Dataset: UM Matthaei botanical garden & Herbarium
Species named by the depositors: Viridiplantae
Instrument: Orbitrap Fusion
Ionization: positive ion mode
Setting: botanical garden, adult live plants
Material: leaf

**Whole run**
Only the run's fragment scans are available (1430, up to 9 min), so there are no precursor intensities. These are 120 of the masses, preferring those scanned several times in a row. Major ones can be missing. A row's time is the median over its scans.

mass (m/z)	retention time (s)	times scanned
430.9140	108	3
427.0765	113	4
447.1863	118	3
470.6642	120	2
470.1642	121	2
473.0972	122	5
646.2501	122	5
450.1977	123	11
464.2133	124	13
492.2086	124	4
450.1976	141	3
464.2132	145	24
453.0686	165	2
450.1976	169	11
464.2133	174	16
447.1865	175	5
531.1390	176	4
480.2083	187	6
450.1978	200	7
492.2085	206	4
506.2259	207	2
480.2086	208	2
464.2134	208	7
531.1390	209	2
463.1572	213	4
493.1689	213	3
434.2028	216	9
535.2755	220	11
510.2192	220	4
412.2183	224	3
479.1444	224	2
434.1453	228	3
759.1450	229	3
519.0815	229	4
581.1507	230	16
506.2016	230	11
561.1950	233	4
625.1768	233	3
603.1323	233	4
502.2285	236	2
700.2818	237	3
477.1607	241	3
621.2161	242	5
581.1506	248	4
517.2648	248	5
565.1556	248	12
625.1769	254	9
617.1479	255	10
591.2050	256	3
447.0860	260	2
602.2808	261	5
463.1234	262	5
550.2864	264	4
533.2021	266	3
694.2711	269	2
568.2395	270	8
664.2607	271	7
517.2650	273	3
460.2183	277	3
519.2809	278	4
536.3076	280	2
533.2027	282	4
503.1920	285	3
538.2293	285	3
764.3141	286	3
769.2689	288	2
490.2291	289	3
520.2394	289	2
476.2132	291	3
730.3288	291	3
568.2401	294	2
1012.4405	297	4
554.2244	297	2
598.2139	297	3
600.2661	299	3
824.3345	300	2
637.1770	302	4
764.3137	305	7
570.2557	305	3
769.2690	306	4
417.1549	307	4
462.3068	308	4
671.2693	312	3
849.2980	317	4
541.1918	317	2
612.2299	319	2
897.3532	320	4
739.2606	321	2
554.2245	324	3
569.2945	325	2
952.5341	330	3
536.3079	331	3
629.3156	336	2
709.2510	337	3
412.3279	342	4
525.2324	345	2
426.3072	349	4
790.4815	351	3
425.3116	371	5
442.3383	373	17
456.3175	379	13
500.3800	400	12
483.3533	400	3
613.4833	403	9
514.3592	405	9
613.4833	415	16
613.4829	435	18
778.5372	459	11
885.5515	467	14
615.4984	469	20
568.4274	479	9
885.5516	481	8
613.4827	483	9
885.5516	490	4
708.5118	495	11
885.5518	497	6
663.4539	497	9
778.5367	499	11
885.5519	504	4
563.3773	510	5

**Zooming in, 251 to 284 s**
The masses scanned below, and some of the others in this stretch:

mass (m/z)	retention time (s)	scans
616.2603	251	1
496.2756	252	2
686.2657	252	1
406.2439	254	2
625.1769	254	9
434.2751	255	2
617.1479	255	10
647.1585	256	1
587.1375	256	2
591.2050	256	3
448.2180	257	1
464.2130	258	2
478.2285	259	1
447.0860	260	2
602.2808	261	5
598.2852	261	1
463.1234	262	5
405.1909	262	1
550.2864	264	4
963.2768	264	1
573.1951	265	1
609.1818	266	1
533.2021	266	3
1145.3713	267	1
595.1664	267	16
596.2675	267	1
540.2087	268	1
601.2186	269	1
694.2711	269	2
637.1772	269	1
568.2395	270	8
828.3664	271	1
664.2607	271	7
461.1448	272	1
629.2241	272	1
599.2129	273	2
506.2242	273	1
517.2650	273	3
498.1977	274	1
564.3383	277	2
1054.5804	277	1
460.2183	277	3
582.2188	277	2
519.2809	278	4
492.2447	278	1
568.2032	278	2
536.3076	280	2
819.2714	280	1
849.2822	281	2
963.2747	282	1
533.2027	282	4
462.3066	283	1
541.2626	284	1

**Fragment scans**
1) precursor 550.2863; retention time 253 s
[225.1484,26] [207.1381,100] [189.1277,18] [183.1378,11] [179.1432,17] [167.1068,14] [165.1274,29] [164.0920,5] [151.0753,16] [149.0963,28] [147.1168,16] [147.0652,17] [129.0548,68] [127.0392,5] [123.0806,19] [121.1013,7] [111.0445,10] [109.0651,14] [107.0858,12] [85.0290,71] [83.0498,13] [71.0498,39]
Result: Likely formula C25H40O12 ([M+NH4]+, ion C25H44NO12+).
Peak assignments: m/z 225.1484 C13H21O3+; m/z 207.1381 C13H19O2+; m/z 189.1277 C13H17O+; m/z 183.1378 C11H19O2+; m/z 179.1432 C12H19O+; m/z 167.1068 C10H15O2+; m/z 165.1274 C11H17O+; m/z 164.0920 C6H14NO4+; m/z 151.0753 C9H11O2+; m/z 149.0963 C10H13O+; m/z 147.1168 C11H15+; m/z 147.0652 C6H11O4+; m/z 129.0548 C6H9O3+; m/z 127.0392 C6H7O3+; m/z 123.0806 C8H11O+; m/z 121.1013 C9H13+; m/z 111.0445 C6H7O2+; m/z 109.0651 C7H9O+; m/z 107.0858 C8H11+; m/z 85.0290 C4H5O2+; m/z 83.0498 C5H7O+; m/z 71.0498 C4H7O+

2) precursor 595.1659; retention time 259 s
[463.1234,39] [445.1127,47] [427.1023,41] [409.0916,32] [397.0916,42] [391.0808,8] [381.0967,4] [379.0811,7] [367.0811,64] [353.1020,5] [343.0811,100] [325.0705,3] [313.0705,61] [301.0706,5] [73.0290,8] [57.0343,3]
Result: The ion is C27H31O15+. Class: Flavonoids.
Peak assignments: m/z 463.1234 C22H23O11+; m/z 445.1127 C22H21O10+; m/z 427.1023 C22H19O9+; m/z 397.0916 C21H17O8+; m/z 381.0967 C21H17O7+; m/z 367.0811 C20H15O7+; m/z 353.1020 C20H17O6+; m/z 343.0811 C18H15O7+; m/z 313.0705 C17H13O6+; m/z 301.0706 C16H13O6+; m/z 73.0290 C3H5O2+

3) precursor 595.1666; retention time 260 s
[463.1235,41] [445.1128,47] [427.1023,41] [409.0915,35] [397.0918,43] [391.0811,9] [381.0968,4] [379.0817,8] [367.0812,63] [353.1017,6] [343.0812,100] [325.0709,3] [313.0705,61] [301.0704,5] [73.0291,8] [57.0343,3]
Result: The ion is C27H31O15+. Class: Flavonoids.
Peak assignments: m/z 463.1235 C22H23O11+; m/z 445.1128 C22H21O10+; m/z 427.1023 C22H19O9+; m/z 397.0918 C21H17O8+; m/z 381.0968 C21H17O7+; m/z 367.0812 C20H15O7+; m/z 353.1017 C20H17O6+; m/z 343.0812 C18H15O7+; m/z 313.0705 C17H13O6+; m/z 301.0704 C16H13O6+; m/z 73.0291 C3H5O2+

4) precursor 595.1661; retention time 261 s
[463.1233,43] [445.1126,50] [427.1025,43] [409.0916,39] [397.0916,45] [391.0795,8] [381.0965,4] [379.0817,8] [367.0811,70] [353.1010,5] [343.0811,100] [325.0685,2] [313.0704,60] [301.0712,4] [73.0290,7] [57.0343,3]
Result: The ion is C27H31O15+. Class: Flavonoids.
Peak assignments: m/z 463.1233 C22H23O11+; m/z 445.1126 C22H21O10+; m/z 427.1025 C22H19O9+; m/z 397.0916 C21H17O8+; m/z 381.0965 C21H17O7+; m/z 367.0811 C20H15O7+; m/z 353.1010 C20H17O6+; m/z 343.0811 C18H15O7+; m/z 313.0704 C17H13O6+; m/z 73.0290 C3H5O2+

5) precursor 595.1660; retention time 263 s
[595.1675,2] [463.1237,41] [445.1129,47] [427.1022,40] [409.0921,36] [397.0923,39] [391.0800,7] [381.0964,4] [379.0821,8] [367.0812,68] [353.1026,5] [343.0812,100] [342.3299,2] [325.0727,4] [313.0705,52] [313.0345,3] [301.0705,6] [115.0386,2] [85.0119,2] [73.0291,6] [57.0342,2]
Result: The ion is C27H31O15+. Class: Flavonoids.
Peak assignments: m/z 595.1675 C27H31O15+ (precursor); m/z 463.1237 C22H23O11+; m/z 445.1129 C22H21O10+; m/z 427.1022 C22H19O9+; m/z 397.0923 C21H17O8+; m/z 381.0964 C21H17O7+; m/z 367.0812 C20H15O7+; m/z 353.1026 C20H17O6+; m/z 343.0812 C18H15O7+; m/z 313.0705 C17H13O6+; m/z 301.0705 C16H13O6+; m/z 73.0291 C3H5O2+

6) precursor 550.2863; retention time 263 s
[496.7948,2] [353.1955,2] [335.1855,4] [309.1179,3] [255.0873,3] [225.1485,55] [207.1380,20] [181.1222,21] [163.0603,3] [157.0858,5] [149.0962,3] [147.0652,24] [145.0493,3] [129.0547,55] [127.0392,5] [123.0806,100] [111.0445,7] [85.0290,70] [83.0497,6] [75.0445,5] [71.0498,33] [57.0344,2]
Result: Likely formula C25H40O12 ([M+NH4]+, ion C25H44NO12+).
Peak assignments: m/z 225.1485 C13H21O3+; m/z 207.1380 C13H19O2+; m/z 181.1222 C11H17O2+; m/z 157.0858 C8H13O3+; m/z 147.0652 C6H11O4+; m/z 129.0547 C6H9O3+; m/z 127.0392 C6H7O3+; m/z 123.0806 C8H11O+; m/z 111.0445 C6H7O2+; m/z 85.0290 C4H5O2+; m/z 83.0497 C5H7O+; m/z 75.0445 C3H7O2+; m/z 71.0498 C4H7O+

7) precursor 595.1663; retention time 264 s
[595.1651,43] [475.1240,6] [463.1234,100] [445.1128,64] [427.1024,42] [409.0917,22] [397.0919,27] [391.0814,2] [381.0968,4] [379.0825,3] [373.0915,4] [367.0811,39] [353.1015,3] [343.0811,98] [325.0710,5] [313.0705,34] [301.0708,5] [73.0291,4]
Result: The ion is C27H31O15+. Class: Flavonoids.
Peak assignments: m/z 595.1651 C27H31O15+ (precursor); m/z 475.1240 C23H23O11+; m/z 463.1234 C22H23O11+; m/z 445.1128 C22H21O10+; m/z 427.1024 C22H19O9+; m/z 397.0919 C21H17O8+; m/z 373.0915 C19H17O8+; m/z 367.0811 C20H15O7+; m/z 343.0811 C18H15O7+; m/z 325.0710 C18H13O6+; m/z 313.0705 C17H13O6+; m/z 301.0708 C16H13O6+; m/z 73.0291 C3H5O2+

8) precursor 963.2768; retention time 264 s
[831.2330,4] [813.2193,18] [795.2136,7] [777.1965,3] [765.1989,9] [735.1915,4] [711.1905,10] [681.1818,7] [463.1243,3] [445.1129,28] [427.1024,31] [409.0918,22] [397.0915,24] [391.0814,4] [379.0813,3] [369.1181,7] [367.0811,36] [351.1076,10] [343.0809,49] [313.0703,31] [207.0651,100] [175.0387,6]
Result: Likely formula C44H50O24 ([M+H]+, ion C44H51O24+). Class: Flavonoids.
Peak assignments: m/z 795.2136 C39H39O18+; m/z 735.1915 C37H35O16+; m/z 711.1905 C35H35O16+; m/z 681.1818 C34H33O15+; m/z 445.1129 C22H21O10+; m/z 427.1024 C22H19O9+; m/z 409.0918 C22H17O8+; m/z 397.0915 C21H17O8+; m/z 391.0814 C22H15O7+; m/z 369.1181 C17H21O9+; m/z 367.0811 C20H15O7+; m/z 351.1076 C17H19O8+; m/z 343.0809 C18H15O7+; m/z 313.0703 C17H13O6+; m/z 207.0651 C11H11O4+; m/z 175.0387 C10H7O3+

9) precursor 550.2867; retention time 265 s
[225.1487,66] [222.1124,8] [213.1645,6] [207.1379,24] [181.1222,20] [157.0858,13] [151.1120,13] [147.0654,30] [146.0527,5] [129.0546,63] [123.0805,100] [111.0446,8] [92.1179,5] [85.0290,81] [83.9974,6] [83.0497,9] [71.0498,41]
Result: Likely formula C25H40O12 ([M+NH4]+, ion C25H44NO12+).
Peak assignments: m/z 225.1487 C13H21O3+; m/z 222.1124 C12H16NO3+; m/z 213.1645 C16H21+; m/z 207.1379 C13H19O2+; m/z 181.1222 C11H17O2+; m/z 157.0858 C8H13O3+; m/z 151.1120 C10H15O+; m/z 147.0654 C6H11O4+; m/z 129.0546 C6H9O3+; m/z 123.0805 C8H11O+; m/z 111.0446 C6H7O2+; m/z 85.0290 C4H5O2+; m/z 83.0497 C5H7O+; m/z 71.0498 C4H7O+

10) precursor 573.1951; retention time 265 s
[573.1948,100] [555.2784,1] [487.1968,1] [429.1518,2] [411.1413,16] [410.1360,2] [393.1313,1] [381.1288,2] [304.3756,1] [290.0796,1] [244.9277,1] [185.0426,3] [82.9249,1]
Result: Likely formula C27H34O12 ([M+Na]+, ion C27H34NaO12+).
Peak assignments: m/z 573.1948 C27H34NaO12+ (precursor); m/z 487.1968 C26H31O9+ (CH3NaO3 lost); m/z 429.1518 C21H26NaO8+; m/z 411.1413 C21H24NaO7+; m/z 393.1313 C21H22NaO6+; m/z 185.0426 C6H10NaO5+
Chance of each structure for C27H34O12 [M+Na]+: Tracheloside, COc1ccc(CC2COC(=O)C2(O)Cc2ccc(OC3OC(CO)C(O)C(O)C3O)c(OC)c2)cc1OC, p=12%; Eucommin A, COc1cc(C2OCC3C(c4cc(OC)c(OC5OC(CO)C(O)C(O)C5O)c(OC)c4)OCC23)ccc1O, p=5%; not listed, p=83%

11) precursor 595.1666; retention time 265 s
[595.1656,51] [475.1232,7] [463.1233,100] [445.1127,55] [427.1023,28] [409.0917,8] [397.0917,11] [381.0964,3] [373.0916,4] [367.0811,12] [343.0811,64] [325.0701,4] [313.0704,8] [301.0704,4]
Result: The ion is C27H31O15+. Class: Flavonoids.
Peak assignments: m/z 595.1656 C27H31O15+ (precursor); m/z 475.1232 C23H23O11+; m/z 463.1233 C22H23O11+; m/z 445.1127 C22H21O10+; m/z 427.1023 C22H19O9+; m/z 397.0917 C21H17O8+; m/z 373.0916 C19H17O8+; m/z 367.0811 C20H15O7+; m/z 343.0811 C18H15O7+; m/z 313.0704 C17H13O6+

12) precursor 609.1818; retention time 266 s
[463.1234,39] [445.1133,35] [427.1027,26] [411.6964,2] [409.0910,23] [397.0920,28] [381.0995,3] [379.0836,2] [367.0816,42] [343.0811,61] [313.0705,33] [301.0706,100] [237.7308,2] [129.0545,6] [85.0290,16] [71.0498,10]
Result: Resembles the [M+H]+ spectrum of embinin (COc1ccc(-c2cc(=O)c3c(O)c(C4OC(CO)C(O)C(O)C4OC4OC(C)C(O)C(O)C4O)c(OC)cc3o2)cc1, m/z 607.2021); the precursor differs by +O -CH2. Likely C28H32O15, observed as [M+H]+. The link is tentative.
Peak assignments: m/z 445.1133 C22H21O10+; m/z 427.1027 C22H19O9+; m/z 397.0920 C21H17O8+; m/z 367.0816 C20H15O7+; m/z 343.0811 C18H15O7+; m/z 313.0705 C17H13O6+; m/z 301.0706 C16H13O6+; m/z 129.0545 C6H9O3+; m/z 85.0290 C4H5O2+; m/z 71.0498 C4H7O+

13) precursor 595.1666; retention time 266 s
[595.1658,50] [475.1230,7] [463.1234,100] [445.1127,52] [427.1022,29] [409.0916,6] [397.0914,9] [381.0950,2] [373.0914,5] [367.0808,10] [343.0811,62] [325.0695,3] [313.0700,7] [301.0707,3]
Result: The ion is C27H31O15+. Class: Flavonoids.
Peak assignments: m/z 595.1658 C27H31O15+ (precursor); m/z 475.1230 C23H23O11+; m/z 463.1234 C22H23O11+; m/z 445.1127 C22H21O10+; m/z 427.1022 C22H19O9+; m/z 397.0914 C21H17O8+; m/z 373.0914 C19H17O8+; m/z 367.0808 C20H15O7+; m/z 343.0811 C18H15O7+; m/z 313.0700 C17H13O6+

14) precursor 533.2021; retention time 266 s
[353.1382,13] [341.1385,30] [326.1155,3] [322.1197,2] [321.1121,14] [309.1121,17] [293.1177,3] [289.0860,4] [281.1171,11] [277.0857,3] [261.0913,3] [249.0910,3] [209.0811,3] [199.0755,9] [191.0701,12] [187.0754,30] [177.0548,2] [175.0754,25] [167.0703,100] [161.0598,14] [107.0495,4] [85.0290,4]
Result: [M+H-H2O]+ of C27H34O12; a weak lead is COc1cc(C2Oc3c(OC)cc(C=CCO)cc3C2COC2OC(CO)C(O)C(O)C2O)cc(OC)c1O or something close to it. Class: 2-arylbenzofuran flavonoids.
Peak assignments: m/z 353.1382 C21H21O5+; m/z 341.1385 C20H21O5+; m/z 321.1121 C20H17O4+; m/z 309.1121 C19H17O4+; m/z 289.0860 C19H13O3+; m/z 281.1171 C18H17O3+; m/z 199.0755 C13H11O2+; m/z 191.0701 C11H11O3+; m/z 187.0754 C12H11O2+; m/z 175.0754 C11H11O2+; m/z 167.0703 C9H11O3+; m/z 161.0598 C10H9O2+

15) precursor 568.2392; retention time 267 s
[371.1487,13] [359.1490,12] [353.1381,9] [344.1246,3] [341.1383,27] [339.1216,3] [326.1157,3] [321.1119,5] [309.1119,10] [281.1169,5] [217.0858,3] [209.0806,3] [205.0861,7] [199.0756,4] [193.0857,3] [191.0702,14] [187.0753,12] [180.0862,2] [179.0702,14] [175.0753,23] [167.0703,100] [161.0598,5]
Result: Elutes with scan 14, and the two masses fit one molecule, C27H34O12, as [M+H-H2O]+ there and [M+NH4]+ here. From this scan alone: [M+NH4]+ of C27H34O12; a weak lead is Scorzonoside, COc1cc(C2Oc3c(OC)cc(C=CCO)cc3C2CO)cc(OC)c1OC1OC(CO)C(O)C(O)C1O or something close to it. Class: 2-arylbenzofuran flavonoids.
Peak assignments: m/z 371.1487 C21H23O6+; m/z 359.1490 C20H23O6+; m/z 341.1383 C20H21O5+; m/z 309.1119 C19H17O4+; m/z 281.1169 C18H17O3+; m/z 205.0861 C12H13O3+; m/z 191.0702 C11H11O3+; m/z 187.0753 C12H11O2+; m/z 179.0702 C10H11O3+; m/z 175.0753 C11H11O2+; m/z 167.0703 C9H11O3+; m/z 161.0598 C10H9O2+
Chance of each structure for C27H34O12 [M+NH4]+: Scorzonoside, COc1cc(C2Oc3c(OC)cc(C=CCO)cc3C2CO)cc(OC)c1OC1OC(CO)C(O)C(O)C1O, p=13%; COc1cc(C2Oc3c(OC)cc(C=CCO)cc3C2COC2OC(CO)C(O)C(O)C2O)cc(OC)c1O, p=4%; not listed, p=83%

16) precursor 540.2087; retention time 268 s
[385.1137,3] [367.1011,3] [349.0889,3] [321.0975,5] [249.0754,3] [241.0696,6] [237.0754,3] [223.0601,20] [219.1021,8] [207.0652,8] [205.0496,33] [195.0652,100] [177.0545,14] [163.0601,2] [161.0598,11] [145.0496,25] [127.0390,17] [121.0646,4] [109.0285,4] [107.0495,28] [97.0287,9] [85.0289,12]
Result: Likely formula C25H30O12 ([M+NH4]+, ion C25H34NO12+).
Peak assignments: m/z 321.0975 C16H17O7+; m/z 223.0601 C11H11O5+; m/z 219.1021 C13H15O3+; m/z 207.0652 C11H11O4+; m/z 205.0496 C11H9O4+; m/z 195.0652 C10H11O4+; m/z 177.0545 C10H9O3+; m/z 161.0598 C10H9O2+; m/z 145.0496 C6H9O4+; m/z 127.0390 C6H7O3+; m/z 107.0495 C7H7O+; m/z 97.0287 C5H5O2+; m/z 85.0289 C4H5O2+

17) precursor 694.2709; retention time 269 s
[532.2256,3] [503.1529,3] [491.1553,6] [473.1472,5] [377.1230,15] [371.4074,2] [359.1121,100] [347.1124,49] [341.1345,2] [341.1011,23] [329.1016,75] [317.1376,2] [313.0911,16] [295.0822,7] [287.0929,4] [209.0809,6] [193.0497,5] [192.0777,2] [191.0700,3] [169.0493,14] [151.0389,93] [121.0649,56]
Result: Likely formula C33H40O15 ([M+NH4]+, ion C33H44NO15+).
Peak assignments: m/z 491.1553 C24H27O11+; m/z 377.1230 C19H21O8+; m/z 359.1121 C19H19O7+; m/z 347.1124 C18H19O7+; m/z 341.1011 C19H17O6+; m/z 329.1016 C18H17O6+; m/z 313.0911 C14H17O8+; m/z 295.0822 C14H15O7+; m/z 209.0809 C11H13O4+; m/z 193.0497 C10H9O4+; m/z 169.0493 C8H9O4+; m/z 151.0389 C8H7O3+; m/z 121.0649 C8H9O+

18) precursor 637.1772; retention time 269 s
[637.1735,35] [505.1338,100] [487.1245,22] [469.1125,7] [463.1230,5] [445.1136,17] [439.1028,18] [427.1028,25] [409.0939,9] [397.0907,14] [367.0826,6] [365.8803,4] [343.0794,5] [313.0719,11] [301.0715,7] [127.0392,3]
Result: Likely formula C29H32O16 ([M+H]+, ion C29H33O16+). Class: Flavonoids.
Peak assignments: m/z 637.1735 C29H33O16+ (precursor); m/z 505.1338 C24H25O12+; m/z 487.1245 C24H23O11+; m/z 469.1125 C24H21O10+; m/z 463.1230 C22H23O11+; m/z 445.1136 C22H21O10+; m/z 439.1028 C23H19O9+; m/z 427.1028 C22H19O9+; m/z 397.0907 C21H17O8+; m/z 367.0826 C20H15O7+; m/z 301.0715 C16H13O6+

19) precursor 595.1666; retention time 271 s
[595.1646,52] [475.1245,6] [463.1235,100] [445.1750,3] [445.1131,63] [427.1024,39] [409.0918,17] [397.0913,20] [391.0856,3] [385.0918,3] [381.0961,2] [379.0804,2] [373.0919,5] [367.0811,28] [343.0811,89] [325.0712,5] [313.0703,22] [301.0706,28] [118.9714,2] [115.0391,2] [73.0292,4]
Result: The ion is C27H31O15+. Class: Flavonoids.
Peak assignments: m/z 595.1646 C27H31O15+ (precursor); m/z 475.1245 C23H23O11+; m/z 463.1235 C22H23O11+; m/z 445.1131 C22H21O10+; m/z 427.1024 C22H19O9+; m/z 397.0913 C21H17O8+; m/z 373.0919 C19H17O8+; m/z 367.0811 C20H15O7+; m/z 343.0811 C18H15O7+; m/z 325.0712 C18H13O6+; m/z 313.0703 C17H13O6+; m/z 301.0706 C16H13O6+

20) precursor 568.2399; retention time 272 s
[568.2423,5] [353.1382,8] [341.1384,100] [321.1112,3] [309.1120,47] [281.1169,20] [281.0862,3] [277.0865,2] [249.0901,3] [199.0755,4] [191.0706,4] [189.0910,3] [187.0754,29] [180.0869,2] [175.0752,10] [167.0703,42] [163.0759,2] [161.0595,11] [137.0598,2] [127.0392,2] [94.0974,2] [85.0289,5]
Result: Comes out with scan 14, and the two masses fit one molecule, C27H34O12, as [M+H-H2O]+ there and [M+NH4]+ here. So this ion is probably C27H38NO12+.
Peak assignments: m/z 568.2423 C27H38NO12+ (precursor); m/z 341.1384 C20H21O5+; m/z 309.1120 C19H17O4+; m/z 281.1169 C18H17O3+; m/z 199.0755 C13H11O2+; m/z 191.0706 C11H11O3+; m/z 187.0754 C12H11O2+; m/z 175.0752 C11H11O2+; m/z 167.0703 C9H11O3+; m/z 161.0595 C10H9O2+; m/z 85.0289 C4H5O2+
Chance of each structure for C27H34O12 [M+NH4]+: COc1cc(C2Oc3c(OC)cc(C=CCOC4OC(CO)C(O)C(O)C4O)cc3C2CO)cc(OC)c1O (in silico), p=13%; Scorzonoside, COc1cc(C2Oc3c(OC)cc(C=CCO)cc3C2CO)cc(OC)c1OC1OC(CO)C(O)C(O)C1O, p=7%; not listed, p=80%

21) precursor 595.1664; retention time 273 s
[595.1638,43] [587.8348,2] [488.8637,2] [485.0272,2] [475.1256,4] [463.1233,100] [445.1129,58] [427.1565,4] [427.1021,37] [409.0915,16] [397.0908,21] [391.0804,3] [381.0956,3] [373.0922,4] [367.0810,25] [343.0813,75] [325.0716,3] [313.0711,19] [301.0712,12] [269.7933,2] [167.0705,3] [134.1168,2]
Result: The ion is C27H31O15+. Class: Flavonoids.
Peak assignments: m/z 595.1638 C27H31O15+ (precursor); m/z 463.1233 C22H23O11+; m/z 445.1129 C22H21O10+; m/z 427.1021 C22H19O9+; m/z 397.0908 C21H17O8+; m/z 373.0922 C19H17O8+; m/z 367.0810 C20H15O7+; m/z 343.0813 C18H15O7+; m/z 313.0711 C17H13O6+; m/z 301.0712 C16H13O6+

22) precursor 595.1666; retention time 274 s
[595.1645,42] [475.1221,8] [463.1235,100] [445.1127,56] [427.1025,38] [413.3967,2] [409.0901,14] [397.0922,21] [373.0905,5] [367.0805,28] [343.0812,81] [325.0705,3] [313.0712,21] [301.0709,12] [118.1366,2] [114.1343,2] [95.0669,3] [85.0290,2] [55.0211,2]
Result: The ion is C27H31O15+. Class: Flavonoids.
Peak assignments: m/z 595.1645 C27H31O15+ (precursor); m/z 475.1221 C23H23O11+; m/z 463.1235 C22H23O11+; m/z 445.1127 C22H21O10+; m/z 427.1025 C22H19O9+; m/z 397.0922 C21H17O8+; m/z 367.0805 C20H15O7+; m/z 343.0812 C18H15O7+; m/z 313.0712 C17H13O6+; m/z 301.0709 C16H13O6+

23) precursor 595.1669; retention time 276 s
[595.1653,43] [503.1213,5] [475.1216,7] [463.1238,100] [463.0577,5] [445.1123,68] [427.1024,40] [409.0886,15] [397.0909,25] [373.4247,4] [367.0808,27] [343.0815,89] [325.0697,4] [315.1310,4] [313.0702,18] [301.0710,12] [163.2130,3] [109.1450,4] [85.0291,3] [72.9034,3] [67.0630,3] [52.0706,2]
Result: The ion is C27H31O15+. Class: Flavonoids.
Peak assignments: m/z 595.1653 C27H31O15+ (precursor); m/z 463.1238 C22H23O11+; m/z 445.1123 C22H21O10+; m/z 427.1024 C22H19O9+; m/z 397.0909 C21H17O8+; m/z 367.0808 C20H15O7+; m/z 343.0815 C18H15O7+; m/z 313.0702 C17H13O6+; m/z 301.0710 C16H13O6+

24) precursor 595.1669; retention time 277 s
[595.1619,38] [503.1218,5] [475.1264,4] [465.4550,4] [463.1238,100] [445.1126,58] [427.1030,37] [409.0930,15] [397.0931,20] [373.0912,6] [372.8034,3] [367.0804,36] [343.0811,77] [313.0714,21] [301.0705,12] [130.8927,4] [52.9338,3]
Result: The ion is C27H31O15+. Class: Flavonoids.
Peak assignments: m/z 595.1619 C27H31O15+ (precursor); m/z 463.1238 C22H23O11+; m/z 445.1126 C22H21O10+; m/z 427.1030 C22H19O9+; m/z 397.0931 C21H17O8+; m/z 373.0912 C19H17O8+; m/z 367.0804 C20H15O7+; m/z 343.0811 C18H15O7+; m/z 313.0714 C17H13O6+; m/z 301.0705 C16H13O6+

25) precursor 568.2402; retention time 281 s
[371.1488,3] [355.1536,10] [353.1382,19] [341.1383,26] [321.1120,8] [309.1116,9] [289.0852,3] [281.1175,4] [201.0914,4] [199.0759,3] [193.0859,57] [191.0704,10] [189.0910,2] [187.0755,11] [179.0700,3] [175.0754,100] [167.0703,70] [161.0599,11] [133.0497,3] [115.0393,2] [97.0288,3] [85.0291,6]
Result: This mass peaks at the same time as that of scan 14, and the two masses fit one molecule, C27H34O12, as [M+H-H2O]+ there and [M+NH4]+ here. [M+NH4]+ of C27H34O12; a weak lead is COc1cc(C2Oc3c(OC)cc(C=CCO)cc3C2COC2OC(CO)C(O)C(O)C2O)cc(OC)c1O or something close to it. Class: 2-arylbenzofuran flavonoids.
Peak assignments: m/z 355.1536 C21H23O5+; m/z 341.1383 C20H21O5+; m/z 309.1116 C19H17O4+; m/z 201.0914 C13H13O2+; m/z 193.0859 C11H13O3+; m/z 191.0704 C11H11O3+; m/z 187.0755 C12H11O2+; m/z 175.0754 C11H11O2+; m/z 167.0703 C9H11O3+; m/z 161.0599 C10H9O2+; m/z 85.0291 C4H5O2+

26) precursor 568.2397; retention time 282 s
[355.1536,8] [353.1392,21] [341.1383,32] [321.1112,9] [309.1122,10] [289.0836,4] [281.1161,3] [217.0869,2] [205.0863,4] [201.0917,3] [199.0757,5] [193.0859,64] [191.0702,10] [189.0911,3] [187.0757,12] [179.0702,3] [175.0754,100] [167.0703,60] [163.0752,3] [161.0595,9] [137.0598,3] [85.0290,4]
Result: This mass peaks at the same time as that of scan 14, and together they fit one molecule, C27H34O12, as [M+H-H2O]+ there and [M+NH4]+ here. [M+NH4]+ of C27H34O12; a weak lead is COc1cc(C2Oc3c(OC)cc(C=CCO)cc3C2COC2OC(CO)C(O)C(O)C2O)cc(OC)c1O or something close to it. Class: 2-arylbenzofuran flavonoids.
Peak assignments: m/z 355.1536 C21H23O5+; m/z 341.1383 C20H21O5+; m/z 309.1122 C19H17O4+; m/z 205.0863 C12H13O3+; m/z 199.0757 C13H11O2+; m/z 193.0859 C11H13O3+; m/z 191.0702 C11H11O3+; m/z 187.0757 C12H11O2+; m/z 175.0754 C11H11O2+; m/z 167.0703 C9H11O3+; m/z 161.0595 C10H9O2+

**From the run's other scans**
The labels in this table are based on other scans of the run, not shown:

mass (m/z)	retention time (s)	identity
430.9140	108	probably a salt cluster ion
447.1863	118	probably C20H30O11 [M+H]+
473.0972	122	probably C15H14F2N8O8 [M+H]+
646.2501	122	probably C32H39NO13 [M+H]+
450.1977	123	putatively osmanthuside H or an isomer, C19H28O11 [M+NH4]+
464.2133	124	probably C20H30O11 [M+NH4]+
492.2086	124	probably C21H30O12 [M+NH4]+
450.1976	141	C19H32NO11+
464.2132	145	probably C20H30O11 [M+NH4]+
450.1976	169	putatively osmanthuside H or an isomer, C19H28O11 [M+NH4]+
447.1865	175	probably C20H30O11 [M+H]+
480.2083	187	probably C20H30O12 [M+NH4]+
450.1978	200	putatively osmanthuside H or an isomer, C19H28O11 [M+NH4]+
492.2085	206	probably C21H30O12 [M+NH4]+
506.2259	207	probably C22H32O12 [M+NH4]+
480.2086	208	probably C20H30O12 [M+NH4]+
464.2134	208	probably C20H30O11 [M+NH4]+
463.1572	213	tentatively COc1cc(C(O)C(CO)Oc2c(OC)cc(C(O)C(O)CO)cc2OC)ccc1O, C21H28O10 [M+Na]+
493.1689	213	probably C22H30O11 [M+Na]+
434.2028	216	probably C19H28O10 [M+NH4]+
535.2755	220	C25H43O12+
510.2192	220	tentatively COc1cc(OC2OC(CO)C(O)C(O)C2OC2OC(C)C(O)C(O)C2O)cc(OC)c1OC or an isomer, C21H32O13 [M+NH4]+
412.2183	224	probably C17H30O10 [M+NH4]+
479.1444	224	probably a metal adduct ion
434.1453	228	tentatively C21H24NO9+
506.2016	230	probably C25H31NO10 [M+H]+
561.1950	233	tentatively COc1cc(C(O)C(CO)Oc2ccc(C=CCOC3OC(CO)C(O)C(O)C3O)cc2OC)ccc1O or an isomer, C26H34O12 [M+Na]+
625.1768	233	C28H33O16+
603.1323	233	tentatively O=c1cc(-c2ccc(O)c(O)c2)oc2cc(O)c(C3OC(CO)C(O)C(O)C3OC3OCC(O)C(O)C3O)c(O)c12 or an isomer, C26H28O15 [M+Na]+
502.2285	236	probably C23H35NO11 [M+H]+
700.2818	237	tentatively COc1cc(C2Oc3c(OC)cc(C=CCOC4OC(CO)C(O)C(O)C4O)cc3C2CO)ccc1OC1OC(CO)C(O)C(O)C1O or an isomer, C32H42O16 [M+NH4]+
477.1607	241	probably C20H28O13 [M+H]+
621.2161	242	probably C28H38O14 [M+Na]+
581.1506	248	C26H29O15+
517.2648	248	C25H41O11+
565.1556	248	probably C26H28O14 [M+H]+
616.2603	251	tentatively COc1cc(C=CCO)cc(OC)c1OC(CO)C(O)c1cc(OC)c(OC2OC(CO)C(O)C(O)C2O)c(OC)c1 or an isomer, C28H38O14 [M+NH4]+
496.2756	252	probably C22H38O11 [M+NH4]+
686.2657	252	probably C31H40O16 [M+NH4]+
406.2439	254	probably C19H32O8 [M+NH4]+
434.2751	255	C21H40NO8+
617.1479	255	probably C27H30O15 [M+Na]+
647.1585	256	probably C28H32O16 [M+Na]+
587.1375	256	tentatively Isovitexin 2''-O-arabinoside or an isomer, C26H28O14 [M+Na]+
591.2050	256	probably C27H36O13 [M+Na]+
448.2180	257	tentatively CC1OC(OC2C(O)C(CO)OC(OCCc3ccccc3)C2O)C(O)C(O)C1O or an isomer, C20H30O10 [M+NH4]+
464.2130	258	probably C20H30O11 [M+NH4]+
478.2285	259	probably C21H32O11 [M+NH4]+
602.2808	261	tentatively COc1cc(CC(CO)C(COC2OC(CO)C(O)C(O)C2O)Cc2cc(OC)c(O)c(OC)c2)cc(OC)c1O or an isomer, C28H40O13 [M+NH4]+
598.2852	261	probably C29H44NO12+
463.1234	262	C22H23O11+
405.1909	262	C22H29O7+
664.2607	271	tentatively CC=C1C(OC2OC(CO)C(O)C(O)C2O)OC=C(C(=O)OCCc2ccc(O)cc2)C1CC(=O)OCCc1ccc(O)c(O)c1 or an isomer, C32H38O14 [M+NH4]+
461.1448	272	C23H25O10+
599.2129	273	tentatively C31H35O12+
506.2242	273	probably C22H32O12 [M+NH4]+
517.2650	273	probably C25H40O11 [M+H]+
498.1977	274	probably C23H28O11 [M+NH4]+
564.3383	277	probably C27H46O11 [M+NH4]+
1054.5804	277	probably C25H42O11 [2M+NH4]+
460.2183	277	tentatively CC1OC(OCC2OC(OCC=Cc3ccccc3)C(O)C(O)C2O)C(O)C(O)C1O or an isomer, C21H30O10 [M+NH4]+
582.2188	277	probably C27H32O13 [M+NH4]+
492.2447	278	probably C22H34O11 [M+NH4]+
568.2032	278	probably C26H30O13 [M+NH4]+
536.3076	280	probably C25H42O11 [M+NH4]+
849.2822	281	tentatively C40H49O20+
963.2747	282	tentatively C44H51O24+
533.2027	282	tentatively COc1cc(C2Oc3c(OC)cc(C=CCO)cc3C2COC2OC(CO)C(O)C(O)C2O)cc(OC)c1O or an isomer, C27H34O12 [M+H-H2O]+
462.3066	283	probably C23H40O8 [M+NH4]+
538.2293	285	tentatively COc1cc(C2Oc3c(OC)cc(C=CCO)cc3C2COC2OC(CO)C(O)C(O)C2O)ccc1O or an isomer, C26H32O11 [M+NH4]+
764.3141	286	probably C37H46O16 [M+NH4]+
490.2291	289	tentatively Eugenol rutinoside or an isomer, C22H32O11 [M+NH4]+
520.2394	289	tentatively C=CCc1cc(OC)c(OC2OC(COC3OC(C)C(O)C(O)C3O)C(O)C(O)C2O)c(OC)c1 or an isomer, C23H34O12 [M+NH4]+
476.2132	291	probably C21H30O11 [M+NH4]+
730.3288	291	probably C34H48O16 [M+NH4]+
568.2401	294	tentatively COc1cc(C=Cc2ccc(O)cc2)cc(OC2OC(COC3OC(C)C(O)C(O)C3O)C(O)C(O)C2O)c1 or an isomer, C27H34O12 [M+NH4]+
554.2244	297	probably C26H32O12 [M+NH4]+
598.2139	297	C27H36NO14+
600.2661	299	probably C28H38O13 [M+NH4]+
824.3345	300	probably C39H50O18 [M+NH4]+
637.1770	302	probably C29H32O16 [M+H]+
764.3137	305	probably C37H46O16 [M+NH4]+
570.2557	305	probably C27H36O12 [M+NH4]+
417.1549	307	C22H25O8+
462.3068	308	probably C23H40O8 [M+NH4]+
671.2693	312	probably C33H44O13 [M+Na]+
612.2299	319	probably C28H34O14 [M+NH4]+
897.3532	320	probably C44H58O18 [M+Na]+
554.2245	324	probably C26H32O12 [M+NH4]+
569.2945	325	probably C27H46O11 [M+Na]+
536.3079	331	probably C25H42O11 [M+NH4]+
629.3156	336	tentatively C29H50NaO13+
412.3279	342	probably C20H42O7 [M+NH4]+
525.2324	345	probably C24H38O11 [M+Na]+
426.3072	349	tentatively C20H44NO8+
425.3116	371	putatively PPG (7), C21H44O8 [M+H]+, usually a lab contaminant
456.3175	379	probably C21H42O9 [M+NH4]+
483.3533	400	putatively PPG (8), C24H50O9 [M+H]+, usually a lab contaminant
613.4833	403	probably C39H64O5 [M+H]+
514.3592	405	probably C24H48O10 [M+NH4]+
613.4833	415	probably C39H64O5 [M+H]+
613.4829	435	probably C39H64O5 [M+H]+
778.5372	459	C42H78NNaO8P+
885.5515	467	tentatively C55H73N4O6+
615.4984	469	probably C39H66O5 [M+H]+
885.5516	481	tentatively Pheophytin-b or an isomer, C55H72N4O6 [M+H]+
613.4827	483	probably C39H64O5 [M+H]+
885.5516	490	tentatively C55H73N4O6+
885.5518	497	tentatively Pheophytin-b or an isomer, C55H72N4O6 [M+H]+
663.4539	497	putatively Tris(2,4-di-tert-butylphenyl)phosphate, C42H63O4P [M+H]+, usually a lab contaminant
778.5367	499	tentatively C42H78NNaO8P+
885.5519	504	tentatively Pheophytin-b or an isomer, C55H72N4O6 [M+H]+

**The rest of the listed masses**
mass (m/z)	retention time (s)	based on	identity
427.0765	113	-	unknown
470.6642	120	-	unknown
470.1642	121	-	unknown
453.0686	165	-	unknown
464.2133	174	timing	probably [M+NH4]+ of the molecule that gives 447.1865 (C20H30O11)
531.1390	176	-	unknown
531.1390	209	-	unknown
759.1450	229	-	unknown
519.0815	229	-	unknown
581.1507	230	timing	probably [M+H]+ of the molecule that gives 603.1323 (C26H28O15)
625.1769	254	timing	probably [M+H]+ of the molecule that gives 647.1585 (C28H32O16)
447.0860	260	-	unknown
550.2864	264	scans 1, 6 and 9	probably C25H40O12 [M+NH4]+
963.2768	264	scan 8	probably C44H50O24 [M+H]+
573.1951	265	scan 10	probably C27H34O12 [M+Na]+
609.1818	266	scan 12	probably C28H32O15 [M+H]+
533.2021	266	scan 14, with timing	tentatively COc1cc(C2Oc3c(OC)cc(C=CCO)cc3C2COC2OC(CO)C(O)C(O)C2O)cc(OC)c1O or an isomer, C27H34O12 [M+H-H2O]+, though it may just be [M+H-H2O]+ of the molecule that gives 568.2395 (tentatively Scorzonoside or an isomer)
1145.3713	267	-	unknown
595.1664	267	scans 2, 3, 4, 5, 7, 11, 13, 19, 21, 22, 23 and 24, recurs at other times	C27H31O15+ (perhaps background, or a peak's tail)
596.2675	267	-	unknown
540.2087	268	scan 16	probably C25H30O12 [M+NH4]+
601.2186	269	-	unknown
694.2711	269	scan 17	probably C33H40O15 [M+NH4]+
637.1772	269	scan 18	probably C29H32O16 [M+H]+
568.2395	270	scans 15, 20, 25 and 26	tentatively Scorzonoside or an isomer, C27H34O12 [M+NH4]+
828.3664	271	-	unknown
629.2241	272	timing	probably [M+H-H2O]+ of the molecule that gives 664.2607 (C32H38O14)
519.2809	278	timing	probably [M+H]+ of the molecule that gives 1054.5804 (C25H42O11)
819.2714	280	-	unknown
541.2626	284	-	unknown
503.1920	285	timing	probably [M+H-H2O]+ of the molecule that gives 538.2293 (C26H32O11)
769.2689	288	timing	probably [M+Na]+ of the molecule that gives 764.3141 (C37H46O16)
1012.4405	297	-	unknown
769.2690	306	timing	probably [M+Na]+ of the molecule that gives 764.3137 (C37H46O16)
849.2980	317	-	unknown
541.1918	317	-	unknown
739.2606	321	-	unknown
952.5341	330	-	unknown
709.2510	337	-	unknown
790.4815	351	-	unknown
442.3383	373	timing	probably [M+NH4]+ of the molecule that gives 425.3116 (putatively PPG (7)), usually a lab contaminant
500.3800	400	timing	probably [M+NH4]+ of the molecule that gives 483.3533 (putatively PPG (8)), usually a lab contaminant
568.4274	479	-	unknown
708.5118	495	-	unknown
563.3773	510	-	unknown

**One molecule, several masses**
- At 175 s, 2 masses probably come from one molecule, C20H30O11: 447.1865 [M+H]+ and 464.2133 [M+NH4]+.
- At 233 s, 2 masses probably come from one molecule, tentatively O=c1cc(-c2ccc(O)c(O)c2)oc2cc(O)c(C3OC(CO)C(O)C(O)C3OC3OCC(O)C(O)C3O)c(O)c12 or an isomer (C26H28O15): 603.1323 [M+Na]+ and 581.1507 [M+H]+.
- At 256 s, 2 masses probably come from one molecule, C28H32O16: 647.1585 [M+Na]+ and 625.1769 [M+H]+.
- At 271 s, 2 masses probably come from one molecule, tentatively CC=C1C(OC2OC(CO)C(O)C(O)C2O)OC=C(C(=O)OCCc2ccc(O)cc2)C1CC(=O)OCCc1ccc(O)c(O)c1 or an isomer (C32H38O14): 664.2607 [M+NH4]+ and 629.2241 [M+H-H2O]+.
- At 277 s, 2 masses probably come from one molecule, C25H42O11: 1054.5804 [2M+NH4]+ and 519.2809 [M+H]+.
- At 285 s, 2 masses probably come from one molecule, tentatively COc1cc(C2Oc3c(OC)cc(C=CCO)cc3C2COC2OC(CO)C(O)C(O)C2O)ccc1O or an isomer (C26H32O11): 538.2293 [M+NH4]+ and 503.1920 [M+H-H2O]+.
- At 286 s, 2 masses probably come from one molecule, C37H46O16: 764.3141 [M+NH4]+ and 769.2689 [M+Na]+.
- At 305 s, 2 masses probably come from one molecule, C37H46O16: 764.3137 [M+NH4]+ and 769.2690 [M+Na]+.
- At 371 s, 2 masses probably come from one molecule, putatively PPG (7) (C21H44O8), usually a lab contaminant: 425.3116 [M+H]+ and 442.3383 [M+NH4]+.
- At 400 s, 2 masses probably come from one molecule, putatively PPG (8) (C24H50O9), usually a lab contaminant: 483.3533 [M+H]+ and 500.3800 [M+NH4]+.